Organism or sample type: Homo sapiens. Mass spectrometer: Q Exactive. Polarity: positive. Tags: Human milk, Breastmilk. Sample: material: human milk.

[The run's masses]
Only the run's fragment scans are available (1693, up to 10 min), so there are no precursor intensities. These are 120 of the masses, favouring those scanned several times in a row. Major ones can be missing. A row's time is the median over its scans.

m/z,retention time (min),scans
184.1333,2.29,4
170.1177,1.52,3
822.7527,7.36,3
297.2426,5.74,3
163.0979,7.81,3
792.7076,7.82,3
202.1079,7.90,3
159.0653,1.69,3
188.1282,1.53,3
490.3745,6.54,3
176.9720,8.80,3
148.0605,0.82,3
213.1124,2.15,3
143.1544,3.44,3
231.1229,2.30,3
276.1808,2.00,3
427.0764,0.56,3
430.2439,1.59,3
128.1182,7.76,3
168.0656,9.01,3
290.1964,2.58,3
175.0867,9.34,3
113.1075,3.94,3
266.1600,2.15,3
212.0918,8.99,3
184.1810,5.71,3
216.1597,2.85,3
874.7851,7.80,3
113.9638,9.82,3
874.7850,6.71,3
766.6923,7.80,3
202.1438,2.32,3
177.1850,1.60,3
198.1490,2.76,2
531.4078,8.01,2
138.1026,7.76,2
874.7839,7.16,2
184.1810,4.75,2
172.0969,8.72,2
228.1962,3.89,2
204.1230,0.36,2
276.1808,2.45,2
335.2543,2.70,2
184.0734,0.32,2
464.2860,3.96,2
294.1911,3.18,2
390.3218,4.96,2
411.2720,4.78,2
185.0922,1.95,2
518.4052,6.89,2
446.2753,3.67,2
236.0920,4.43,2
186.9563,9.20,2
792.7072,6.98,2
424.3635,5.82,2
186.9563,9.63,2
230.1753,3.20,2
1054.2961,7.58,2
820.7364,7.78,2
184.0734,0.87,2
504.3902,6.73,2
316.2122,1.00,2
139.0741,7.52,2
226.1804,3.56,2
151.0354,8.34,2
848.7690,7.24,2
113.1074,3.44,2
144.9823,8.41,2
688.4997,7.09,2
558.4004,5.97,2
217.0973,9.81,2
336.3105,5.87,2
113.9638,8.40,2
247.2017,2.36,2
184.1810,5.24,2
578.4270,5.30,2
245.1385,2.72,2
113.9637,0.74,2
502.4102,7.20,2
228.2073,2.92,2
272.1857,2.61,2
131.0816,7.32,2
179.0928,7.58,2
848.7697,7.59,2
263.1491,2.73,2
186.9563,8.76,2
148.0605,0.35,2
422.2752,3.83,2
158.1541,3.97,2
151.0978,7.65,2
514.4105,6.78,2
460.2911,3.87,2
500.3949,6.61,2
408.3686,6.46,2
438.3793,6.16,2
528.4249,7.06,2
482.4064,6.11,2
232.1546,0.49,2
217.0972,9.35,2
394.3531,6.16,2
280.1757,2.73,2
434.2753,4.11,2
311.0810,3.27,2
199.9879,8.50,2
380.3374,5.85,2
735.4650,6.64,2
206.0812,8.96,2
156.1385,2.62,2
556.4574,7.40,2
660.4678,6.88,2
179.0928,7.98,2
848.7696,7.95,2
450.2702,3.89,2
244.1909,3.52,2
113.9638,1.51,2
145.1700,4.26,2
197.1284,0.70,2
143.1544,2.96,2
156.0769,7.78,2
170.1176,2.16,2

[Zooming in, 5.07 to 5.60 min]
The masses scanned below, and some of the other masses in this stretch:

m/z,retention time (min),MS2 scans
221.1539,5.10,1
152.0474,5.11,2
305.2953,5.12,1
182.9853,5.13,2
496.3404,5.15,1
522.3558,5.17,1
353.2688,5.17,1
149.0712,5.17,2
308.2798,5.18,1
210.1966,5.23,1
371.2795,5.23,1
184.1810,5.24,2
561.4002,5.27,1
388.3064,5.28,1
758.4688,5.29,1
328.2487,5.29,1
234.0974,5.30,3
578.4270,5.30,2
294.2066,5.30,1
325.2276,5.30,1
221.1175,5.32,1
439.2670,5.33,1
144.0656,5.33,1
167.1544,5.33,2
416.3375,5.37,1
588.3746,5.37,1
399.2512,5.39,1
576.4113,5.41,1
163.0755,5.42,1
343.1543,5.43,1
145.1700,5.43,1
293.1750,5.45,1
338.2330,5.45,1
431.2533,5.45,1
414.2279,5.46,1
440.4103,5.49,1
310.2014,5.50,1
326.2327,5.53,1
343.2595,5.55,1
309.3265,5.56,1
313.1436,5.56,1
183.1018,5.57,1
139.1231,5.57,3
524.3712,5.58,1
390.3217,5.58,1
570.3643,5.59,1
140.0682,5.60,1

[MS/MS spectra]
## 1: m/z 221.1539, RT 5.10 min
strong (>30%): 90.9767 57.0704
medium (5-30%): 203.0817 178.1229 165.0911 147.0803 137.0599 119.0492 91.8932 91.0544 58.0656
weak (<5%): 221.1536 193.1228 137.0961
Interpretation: Likely 2,6-Di-tert-butyl-1,4-benzoquinone, CC(C)(C)C1=CC(=O)C=C(C(C)(C)C)C1=O (C14H20O2, [M+H]+).
Assigned peaks:
- 57.0704 C4H9+ from *C(C)(C)C
- 91.0544 C7H7+
- 119.0492 C8H7O+
- 137.0599 C8H9O2+ loss of C6H12
- 137.0961 C9H13O+ loss of C5H8O
- 147.0803 C10H11O+ loss of C4H10O
- 165.0911 C10H13O2+ from *C1=CC(=O)C=C(C(C)(C)C)C1=O
- 193.1228 C12H17O2+ loss of C2H4
- 221.1536 C14H21O2+ (precursor)
Possible structures for C14H20O2 [M+H]+ (probability):
- 0.82 2,6-Di-tert-butyl-1,4-benzoquinone, CC(C)(C)C1=CC(=O)C=C(C(C)(C)C)C1=O
- 0.07 CC(C)(C)C1=CC(=O)C(C(C)(C)C)=CC1=O
- 0.11 something else

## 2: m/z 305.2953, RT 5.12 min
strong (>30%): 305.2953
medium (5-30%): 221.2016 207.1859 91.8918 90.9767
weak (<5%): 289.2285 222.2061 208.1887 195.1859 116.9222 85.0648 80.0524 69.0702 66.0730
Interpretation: Low-mass fragments fit 85.0648 C5H9O+, 69.0702 C5H9+. No confident formula. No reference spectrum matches.

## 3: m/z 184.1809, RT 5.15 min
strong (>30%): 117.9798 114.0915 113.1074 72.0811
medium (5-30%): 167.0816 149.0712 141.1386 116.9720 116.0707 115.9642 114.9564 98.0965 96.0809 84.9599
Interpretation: Tentative composition C10H22N3+.
Assigned peaks:
- 72.0811 C4H10N+
- 96.0809 C6H10N+ loss of C4H12N2
- 98.0965 C6H12N+ loss of C4H10N2
- 113.1074 C6H13N2+ loss of C4H9N
- 141.1386 C8H17N2+ loss of C2H5N
Possible structures for C10H23N3O [M+H-H2O]+ (probability):
- 0.10 N-[4-(4-aminobutylamino)butyl]acetamide, CC(=O)NCCCCNCCCCN
- 0.90 something else

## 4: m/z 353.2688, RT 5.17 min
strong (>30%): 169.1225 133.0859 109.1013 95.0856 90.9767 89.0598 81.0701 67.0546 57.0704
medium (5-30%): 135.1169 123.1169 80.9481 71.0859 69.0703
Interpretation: Composition C21H37O4+; not identified further.
Assigned peaks:
- 57.0704 C4H9+
- 67.0546 C5H7+
- 69.0703 C5H9+
- 71.0859 C5H11+
- 81.0701 C6H9+
- 95.0856 C7H11+
- 109.1013 C8H13+
- 123.1169 C9H15+
- 135.1169 C10H15+
- 169.1225 C10H17O2+

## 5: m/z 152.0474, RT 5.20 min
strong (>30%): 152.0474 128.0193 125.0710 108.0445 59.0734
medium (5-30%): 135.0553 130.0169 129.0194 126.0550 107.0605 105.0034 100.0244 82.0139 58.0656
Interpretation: Tentative composition C6H11KNO+. This ion alone may not settle the call. Much of the strong signal is not assigned to this ion.

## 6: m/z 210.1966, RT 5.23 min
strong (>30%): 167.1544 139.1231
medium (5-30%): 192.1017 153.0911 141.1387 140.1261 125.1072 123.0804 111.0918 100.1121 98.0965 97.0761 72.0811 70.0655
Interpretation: Tentative composition C12H24N3+.
Assigned peaks:
- 70.0655 C4H8N+
- 72.0811 C4H10N+
- 97.0761 C5H9N2+
- 98.0965 C6H12N+
- 100.1121 C6H14N+
- 111.0918 C6H11N2+ loss of C6H13N
- 125.1072 C7H13N2+ loss of C5H11N
- 139.1231 C8H15N2+ loss of C4H9N
- 141.1387 C8H17N2+ loss of C4H7N
- 167.1544 C10H19N2+ loss of C2H5N

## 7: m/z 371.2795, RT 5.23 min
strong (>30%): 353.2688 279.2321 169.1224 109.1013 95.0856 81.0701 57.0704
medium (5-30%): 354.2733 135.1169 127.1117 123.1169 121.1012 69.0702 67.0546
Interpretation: A weak lead: MG 18:2;O, C21H38O5, [M+H]+.
Assigned peaks:
- 57.0704 C4H9+
- 67.0546 C5H7+
- 69.0702 C5H9+
- 81.0701 C6H9+
- 95.0856 C7H11+
- 109.1013 C8H13+
- 121.1012 C9H13+
- 123.1169 C9H15+
- 127.1117 C8H15O+
- 135.1169 C10H15+
- 169.1224 C10H17O2+
- 279.2321 C18H31O2+ loss of C3H8O3
- 353.2688 C21H37O4+ loss of H2O

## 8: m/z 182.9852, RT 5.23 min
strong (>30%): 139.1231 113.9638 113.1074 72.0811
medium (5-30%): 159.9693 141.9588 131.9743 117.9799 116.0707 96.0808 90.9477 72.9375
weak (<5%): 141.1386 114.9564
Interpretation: Likely inorganic or metal-containing ion.

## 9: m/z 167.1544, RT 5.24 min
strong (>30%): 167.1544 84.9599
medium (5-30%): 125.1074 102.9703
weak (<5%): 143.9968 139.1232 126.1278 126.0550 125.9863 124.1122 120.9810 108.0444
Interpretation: Tentative composition C10H19N2+. May be an in-source fragment.

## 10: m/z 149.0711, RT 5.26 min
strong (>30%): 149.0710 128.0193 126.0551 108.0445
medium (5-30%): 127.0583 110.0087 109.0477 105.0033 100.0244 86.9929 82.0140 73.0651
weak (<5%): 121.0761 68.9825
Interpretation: Composition C8H9N2O+; not identified further. Much of the strong signal is not assigned to this ion.

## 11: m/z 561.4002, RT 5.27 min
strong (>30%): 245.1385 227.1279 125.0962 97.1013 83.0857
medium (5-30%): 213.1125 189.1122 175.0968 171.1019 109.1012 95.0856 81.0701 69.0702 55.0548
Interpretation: Tentative composition C30H57O9+.
Assigned peaks:
- 55.0548 C4H7+
- 69.0702 C5H9+
- 81.0701 C6H9+
- 83.0857 C6H11+
- 95.0856 C7H11+
- 97.1013 C7H13+
- 109.1012 C8H13+
- 125.0962 C8H13O+
- 171.1019 C9H15O3+
- 175.0968 C8H15O4+
- 189.1122 C9H17O4+
- 213.1125 C11H17O4+
- 227.1279 C12H19O4+
- 245.1385 C12H21O5+

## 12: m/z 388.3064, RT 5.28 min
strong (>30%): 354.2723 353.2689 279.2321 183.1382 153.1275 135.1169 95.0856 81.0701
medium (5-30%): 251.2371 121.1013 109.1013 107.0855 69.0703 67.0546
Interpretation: Comes out with scan 7, and the two masses fit one molecule, C21H38O5, as [M+H]+ there and [M+NH4]+ here. Likely the lipid MG 18:2;O (C21H38O5, [M+NH4]+).
Assigned peaks:
- 67.0546 C5H7+
- 69.0703 C5H9+
- 81.0701 C6H9+
- 95.0856 C7H11+
- 107.0855 C8H11+
- 109.1013 C8H13+
- 121.1013 C9H13+
- 135.1169 C10H15+
- 153.1275 C10H17O+
- 183.1382 C11H19O2+
- 251.2371 C17H31O+
- 279.2321 C18H31O2+
- 353.2689 C21H37O4+ loss of H2O + NH3

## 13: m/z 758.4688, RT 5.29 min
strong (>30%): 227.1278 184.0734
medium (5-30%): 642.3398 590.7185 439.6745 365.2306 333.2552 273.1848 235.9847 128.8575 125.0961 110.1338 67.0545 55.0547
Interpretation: Low-mass fragments fit 125.0961 C8H13O+, 67.0545 C5H7+, 55.0547 C4H7+. No confident formula. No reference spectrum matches.

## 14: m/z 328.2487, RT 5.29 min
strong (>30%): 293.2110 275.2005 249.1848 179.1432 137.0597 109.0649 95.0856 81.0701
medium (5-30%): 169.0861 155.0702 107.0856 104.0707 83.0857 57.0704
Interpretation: Composition C18H34NO4+; not identified further.
Assigned peaks:
- 57.0704 C4H9+
- 81.0701 C6H9+
- 83.0857 C6H11+
- 95.0856 C7H11+
- 107.0856 C8H11+
- 109.0649 C7H9O+
- 137.0597 C8H9O2+
- 155.0702 C8H11O3+
- 169.0861 C9H13O3+
- 179.1432 C12H19O+
- 249.1848 C16H25O2+
- 275.2005 C18H27O2+ loss of 2 H2O + NH3
- 293.2110 C18H29O3+ loss of H2O + NH3

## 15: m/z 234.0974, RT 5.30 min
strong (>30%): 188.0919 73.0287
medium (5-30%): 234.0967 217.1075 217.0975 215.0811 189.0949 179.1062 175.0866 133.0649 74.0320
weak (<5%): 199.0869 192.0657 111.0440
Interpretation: Tentative composition C9H16NO6+. This scan alone may not settle the call.
Assigned peaks:
- 73.0287 C3H5O2+
- 111.0440 C6H7O2+
- 188.0919 C8H14NO4+ loss of CH2O2
- 234.0967 C9H16NO6+ (precursor)

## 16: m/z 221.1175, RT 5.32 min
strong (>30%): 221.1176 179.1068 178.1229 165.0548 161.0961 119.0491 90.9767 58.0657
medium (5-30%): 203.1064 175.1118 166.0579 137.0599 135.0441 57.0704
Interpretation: Ion C13H17O3+, likely [M+H]+ of C13H16O3; structure open.
Assigned peaks:
- 57.0704 C4H9+
- 119.0491 C8H7O+
- 135.0441 C8H7O2+ loss of C5H10O
- 137.0599 C8H9O2+ loss of C5H8O
- 161.0961 C11H13O+ loss of C2H4O2
- 165.0548 C9H9O3+ loss of C4H8
- 175.1118 C12H15O+ loss of CH2O2
- 179.1068 C11H15O2+ loss of C2H2O
- 203.1064 C13H15O2+ loss of H2O
- 221.1176 C13H17O3+ (precursor)
Possible structures for C13H16O3 [M+H]+ (probability):
- 0.11 1-(5-Acetyl-2-hydroxyphenyl)-3-methylbutan-1-one, CC(=O)c1ccc(O)c(C(=O)CC(C)C)c1
- 0.03 7-tert-butyl-1-oxaspiro[4.5]deca-6,9-diene-2,8-dione, CC(C)(C)C1=CC2(C=CC1=O)CCC(=O)O2
- 0.86 something else

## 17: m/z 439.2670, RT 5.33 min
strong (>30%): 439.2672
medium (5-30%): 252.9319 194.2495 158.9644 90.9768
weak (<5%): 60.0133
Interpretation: Composition C22H40NaO7+; not identified further. This ion alone may not settle the call.

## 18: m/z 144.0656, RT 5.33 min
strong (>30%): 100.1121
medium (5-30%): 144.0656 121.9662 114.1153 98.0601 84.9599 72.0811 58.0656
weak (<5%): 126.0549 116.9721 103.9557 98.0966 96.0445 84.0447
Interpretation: Composition C6H10NO3+; not identified further. This ion alone may not settle the call. Much of the strong signal is not assigned to this ion.

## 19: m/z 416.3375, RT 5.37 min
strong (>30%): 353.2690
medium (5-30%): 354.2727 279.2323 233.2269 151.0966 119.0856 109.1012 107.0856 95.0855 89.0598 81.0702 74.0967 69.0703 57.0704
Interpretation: Tentative composition C23H46NO5+.
Assigned peaks:
- 57.0704 C4H9+
- 69.0703 C5H9+
- 81.0702 C6H9+
- 95.0855 C7H11+
- 107.0856 C8H11+
- 109.1012 C8H13+
- 119.0856 C9H11+
- 151.0966 C6H15O4+
- 353.2690 C21H37O4+

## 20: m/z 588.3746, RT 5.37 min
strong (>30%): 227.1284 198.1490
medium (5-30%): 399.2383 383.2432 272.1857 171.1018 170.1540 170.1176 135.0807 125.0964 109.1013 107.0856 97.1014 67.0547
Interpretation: Tentative composition C30H54NO10+. This scan alone may not settle the call.
Assigned peaks:
- 67.0547 C5H7+
- 97.1014 C7H13+
- 107.0856 C8H11+
- 109.1013 C8H13+
- 125.0964 C8H13O+
- 135.0807 C9H11O+
- 170.1176 C9H16NO2+
- 170.1540 C10H20NO+
- 171.1018 C9H15O3+
- 198.1490 C11H20NO2+
- 227.1284 C12H19O4+
- 272.1857 C14H26NO4+
- 383.2432 C21H35O6+
- 399.2383 C21H35O7+

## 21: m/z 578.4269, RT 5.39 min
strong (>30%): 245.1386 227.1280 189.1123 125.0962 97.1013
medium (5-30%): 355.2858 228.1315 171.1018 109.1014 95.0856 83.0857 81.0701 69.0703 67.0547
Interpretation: Ion C30H60NO9+, likely [M+NH4]+ of C30H56O9; structure open. Class: Fatty Acyls.
Assigned peaks:
- 67.0547 C5H7+
- 69.0703 C5H9+
- 81.0701 C6H9+
- 83.0857 C6H11+
- 95.0856 C7H11+
- 97.1013 C7H13+
- 109.1014 C8H13+
- 125.0962 C8H13O+
- 171.1018 C9H15O3+
- 189.1123 C9H17O4+
- 227.1280 C12H19O4+
- 245.1386 C12H21O5+

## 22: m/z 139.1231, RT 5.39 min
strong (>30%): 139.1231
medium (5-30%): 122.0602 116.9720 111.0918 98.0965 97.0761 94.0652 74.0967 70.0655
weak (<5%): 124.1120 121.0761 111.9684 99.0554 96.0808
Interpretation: Tentative composition C8H15N2+.
Assigned peaks:
- 70.0655 C4H8N+ loss of C4H7N
- 74.0967 C4H12N+ loss of C4H3N
- 94.0652 C6H8N+ loss of C2H7N
- 96.0808 C6H10N+ loss of C2H5N
- 97.0761 C5H9N2+ loss of C3H6
- 98.0965 C6H12N+ loss of C2H3N
- 111.0918 C6H11N2+ loss of C2H4
- 139.1231 C8H15N2+ (precursor)

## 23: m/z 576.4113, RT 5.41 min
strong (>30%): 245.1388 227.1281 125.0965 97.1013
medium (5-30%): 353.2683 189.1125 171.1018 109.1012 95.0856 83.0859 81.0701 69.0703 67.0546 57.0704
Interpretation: Tentative composition C30H58NO9+. The call may need more than this one scan.
Assigned peaks:
- 57.0704 C4H9+
- 67.0546 C5H7+
- 69.0703 C5H9+
- 81.0701 C6H9+
- 83.0859 C6H11+
- 95.0856 C7H11+
- 97.1013 C7H13+
- 109.1012 C8H13+
- 125.0965 C8H13O+
- 171.1018 C9H15O3+
- 189.1125 C9H17O4+
- 227.1281 C12H19O4+
- 245.1388 C12H21O5+
- 353.2683 C21H37O4+
Possible structures for C30H54O9 [M+NH4]+ (probability):
- 0.26 Anapoe-X-114, CC(C)(C)CC(C)(C)c1ccc(OCCOCCOCCOCCOCCOCCOCCOCCO)cc1
- 0.05 CCCCCCCCc1ccc(OCCOCCOCCOCCOCCOCCOCCOCCO)cc1
- 0.69 something else

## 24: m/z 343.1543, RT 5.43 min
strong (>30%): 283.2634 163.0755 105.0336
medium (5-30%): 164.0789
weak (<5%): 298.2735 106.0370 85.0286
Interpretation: Tentatively Di(propylene glycol) dibenzoate, CC(COCC(C)OC(=O)c1ccccc1)OC(=O)c1ccccc1 (C20H22O5, [M+H]+). Class: Benzene and substituted derivatives.
Assigned peaks:
- 85.0286 C4H5O2+
- 105.0336 C7H5O+
- 163.0755 C10H11O2+
Possible structures for C20H22O5 [M+H]+ (probability):
- 0.59 Di(propylene glycol) dibenzoate, CC(COCC(C)OC(=O)c1ccccc1)OC(=O)c1ccccc1
- 0.11 2-(2-benzoyloxypropoxy)propyl benzoate, CC(COC(=O)c1ccccc1)OCC(C)OC(=O)c1ccccc1
- 0.10 3-(3-benzoyloxypropoxy)propyl benzoate, O=C(OCCCOCCCOC(=O)c1ccccc1)c1ccccc1
- 0.09 2-(1-benzoyloxypropan-2-yloxy)propyl benzoate, CC(COC(=O)c1ccccc1)OC(C)COC(=O)c1ccccc1
- 0.11 something else

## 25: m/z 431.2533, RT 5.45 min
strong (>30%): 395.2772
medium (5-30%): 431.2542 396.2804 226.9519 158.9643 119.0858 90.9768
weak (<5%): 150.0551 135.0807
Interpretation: Losses from the precursor: HCl to 395.2772. Low-mass fragments fit 119.0858 C9H11+. No confident formula. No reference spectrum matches.

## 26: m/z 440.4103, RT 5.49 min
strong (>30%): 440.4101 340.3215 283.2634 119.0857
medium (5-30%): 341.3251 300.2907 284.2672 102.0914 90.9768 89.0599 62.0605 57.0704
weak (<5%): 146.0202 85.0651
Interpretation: Ion C27H54NO3+, likely [M+H]+ of C27H53NO3; structure open.
Assigned peaks:
- 57.0704 C4H9+
- 62.0605 C2H8NO+
- 85.0651 C5H9O+
- 102.0914 C5H12NO+
- 119.0857 C9H11+
- 283.2634 C18H35O2+
- 300.2907 C18H38NO2+
- 340.3215 C21H42NO2+
- 440.4101 C27H54NO3+ (precursor)

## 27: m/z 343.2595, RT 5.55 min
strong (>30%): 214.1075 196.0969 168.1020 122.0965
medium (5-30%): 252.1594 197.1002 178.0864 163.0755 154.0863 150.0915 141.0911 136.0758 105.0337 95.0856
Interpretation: Ion C18H35N2O4+, likely [M+NH4]+ of C18H31NO4; structure open.
Assigned peaks:
- 95.0856 C7H11+
- 105.0337 C7H5O+
- 122.0965 C8H12N+
- 136.0758 C8H10NO+
- 141.0911 C8H13O2+
- 150.0915 C9H12NO+
- 154.0863 C8H12NO2+
- 163.0755 C10H11O2+
- 168.1020 C9H14NO2+
- 178.0864 C10H12NO2+
- 214.1075 C10H16NO4+

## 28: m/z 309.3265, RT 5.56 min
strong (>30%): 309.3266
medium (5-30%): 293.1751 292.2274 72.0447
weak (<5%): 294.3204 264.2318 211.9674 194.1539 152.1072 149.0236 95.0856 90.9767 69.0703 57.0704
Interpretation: Low-mass fragments fit 95.0856 C7H11+, 72.0447 C3H6NO+, 69.0703 C5H9+, 57.0704 C4H9+. No confident formula. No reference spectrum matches.

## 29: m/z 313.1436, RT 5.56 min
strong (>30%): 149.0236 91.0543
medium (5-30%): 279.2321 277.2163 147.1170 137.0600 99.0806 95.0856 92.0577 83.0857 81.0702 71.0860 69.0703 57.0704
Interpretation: [M+H]+ of C19H20O4; probably Benzyl butyl phthalate, CCCCOC(=O)c1ccccc1C(=O)OCc1ccccc1 or a near isomer. Class: Benzene and substituted derivatives.
Assigned peaks:
- 57.0704 C4H9+
- 69.0703 C5H9+
- 71.0860 C5H11+
- 81.0702 C6H9+
- 83.0857 C6H11+
- 91.0543 C7H7+
- 95.0856 C7H11+
- 99.0806 C6H11O+
- 137.0600 C8H9O2+
- 147.1170 C11H15+
- 149.0236 C8H5O3+
Possible structures for C19H20O4 [M+H]+ (probability):
- 0.17 Benzyl butyl phthalate, CCCCOC(=O)c1ccccc1C(=O)OCc1ccccc1
- 0.83 something else

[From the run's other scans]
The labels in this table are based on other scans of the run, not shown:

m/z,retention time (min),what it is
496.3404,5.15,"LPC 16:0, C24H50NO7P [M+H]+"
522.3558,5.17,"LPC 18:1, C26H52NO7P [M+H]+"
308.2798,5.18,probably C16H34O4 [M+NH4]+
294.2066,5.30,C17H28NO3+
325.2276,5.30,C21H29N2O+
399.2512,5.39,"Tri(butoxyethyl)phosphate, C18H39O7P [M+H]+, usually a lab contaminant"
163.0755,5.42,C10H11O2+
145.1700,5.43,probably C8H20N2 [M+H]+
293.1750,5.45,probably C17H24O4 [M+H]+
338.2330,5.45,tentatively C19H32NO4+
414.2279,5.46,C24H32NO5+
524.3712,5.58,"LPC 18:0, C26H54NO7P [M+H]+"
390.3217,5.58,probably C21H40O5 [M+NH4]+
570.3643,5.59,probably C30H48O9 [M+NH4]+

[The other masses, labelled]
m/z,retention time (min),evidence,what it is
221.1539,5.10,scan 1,"likely 2,6-Di-tert-butyl-1,4-benzoquinone, C14H20O2 [M+H]+, usually a lab contaminant"
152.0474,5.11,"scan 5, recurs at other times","tentatively C6H11KNO+ (the spectrum may be mixed) (perhaps background, or a peak's tail)"
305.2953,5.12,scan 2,unlabelled
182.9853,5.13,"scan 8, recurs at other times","probably an inorganic or metal-containing ion (perhaps background, or a peak's tail)"
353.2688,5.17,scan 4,C21H37O4+
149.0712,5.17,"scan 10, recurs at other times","probably C8H9N2O+ (the spectrum may be mixed) (perhaps background, or a peak's tail)"
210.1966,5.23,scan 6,tentatively C12H24N3+
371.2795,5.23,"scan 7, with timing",probably [M+H]+ of the molecule that gives 388.3064 (likely MG 18:2;O)
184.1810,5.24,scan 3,tentatively C10H22N3+
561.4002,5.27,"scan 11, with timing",probably [M+H]+ of the molecule that gives 578.4270 (C30H56O9)
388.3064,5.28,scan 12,"likely MG 18:2;O, C21H38O5 [M+NH4]+"
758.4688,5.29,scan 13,unlabelled
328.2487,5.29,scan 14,C18H34NO4+
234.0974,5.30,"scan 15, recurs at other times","tentatively C9H16NO6+ (perhaps background, or a peak's tail)"
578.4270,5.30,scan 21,probably C30H56O9 [M+NH4]+
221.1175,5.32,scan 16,probably C13H16O3 [M+H]+
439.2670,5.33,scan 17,probably C22H40NaO7+
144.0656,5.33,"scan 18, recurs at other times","probably C6H10NO3+ (the spectrum may be mixed) (perhaps background, or a peak's tail)"
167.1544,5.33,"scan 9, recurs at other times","tentatively C10H19N2+ (perhaps background, or a peak's tail)"
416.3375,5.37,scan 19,tentatively C23H46NO5+
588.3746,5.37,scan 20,tentatively C30H54NO10+
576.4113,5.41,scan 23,tentatively C30H58NO9+
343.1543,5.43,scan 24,"tentatively Di(propylene glycol) dibenzoate, C20H22O5 [M+H]+, usually a lab contaminant"
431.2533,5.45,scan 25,unlabelled
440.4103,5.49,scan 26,probably C27H53NO3 [M+H]+
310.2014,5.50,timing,probably [M+NH4]+ of the molecule that gives 293.1750 (C17H24O4)
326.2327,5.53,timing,probably [M+H]+ of the molecule that gives 343.2595 (C18H31NO4)
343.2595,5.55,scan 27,probably C18H31NO4 [M+NH4]+
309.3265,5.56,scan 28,unlabelled
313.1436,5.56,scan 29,"likely Benzyl butyl phthalate or an isomer, C19H20O4 [M+H]+, usually a lab contaminant"
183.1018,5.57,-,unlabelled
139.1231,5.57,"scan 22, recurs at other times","tentatively C8H15N2+ (perhaps background, or a peak's tail)"
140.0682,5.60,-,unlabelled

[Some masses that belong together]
- At 5.28 min, 2 masses probably come from one molecule, likely MG 18:2;O (C21H38O5): 388.3064 [M+NH4]+ and 371.2795 [M+H]+.
- At 5.30 min, 2 masses probably come from one molecule, C30H56O9: 578.4270 [M+NH4]+ and 561.4002 [M+H]+.
- At 5.45 min, 2 masses probably come from one molecule, C17H24O4: 293.1750 [M+H]+ and 310.2014 [M+NH4]+.
- At 5.55 min, 2 masses probably come from one molecule, C18H31NO4: 343.2595 [M+NH4]+ and 326.2327 [M+H]+.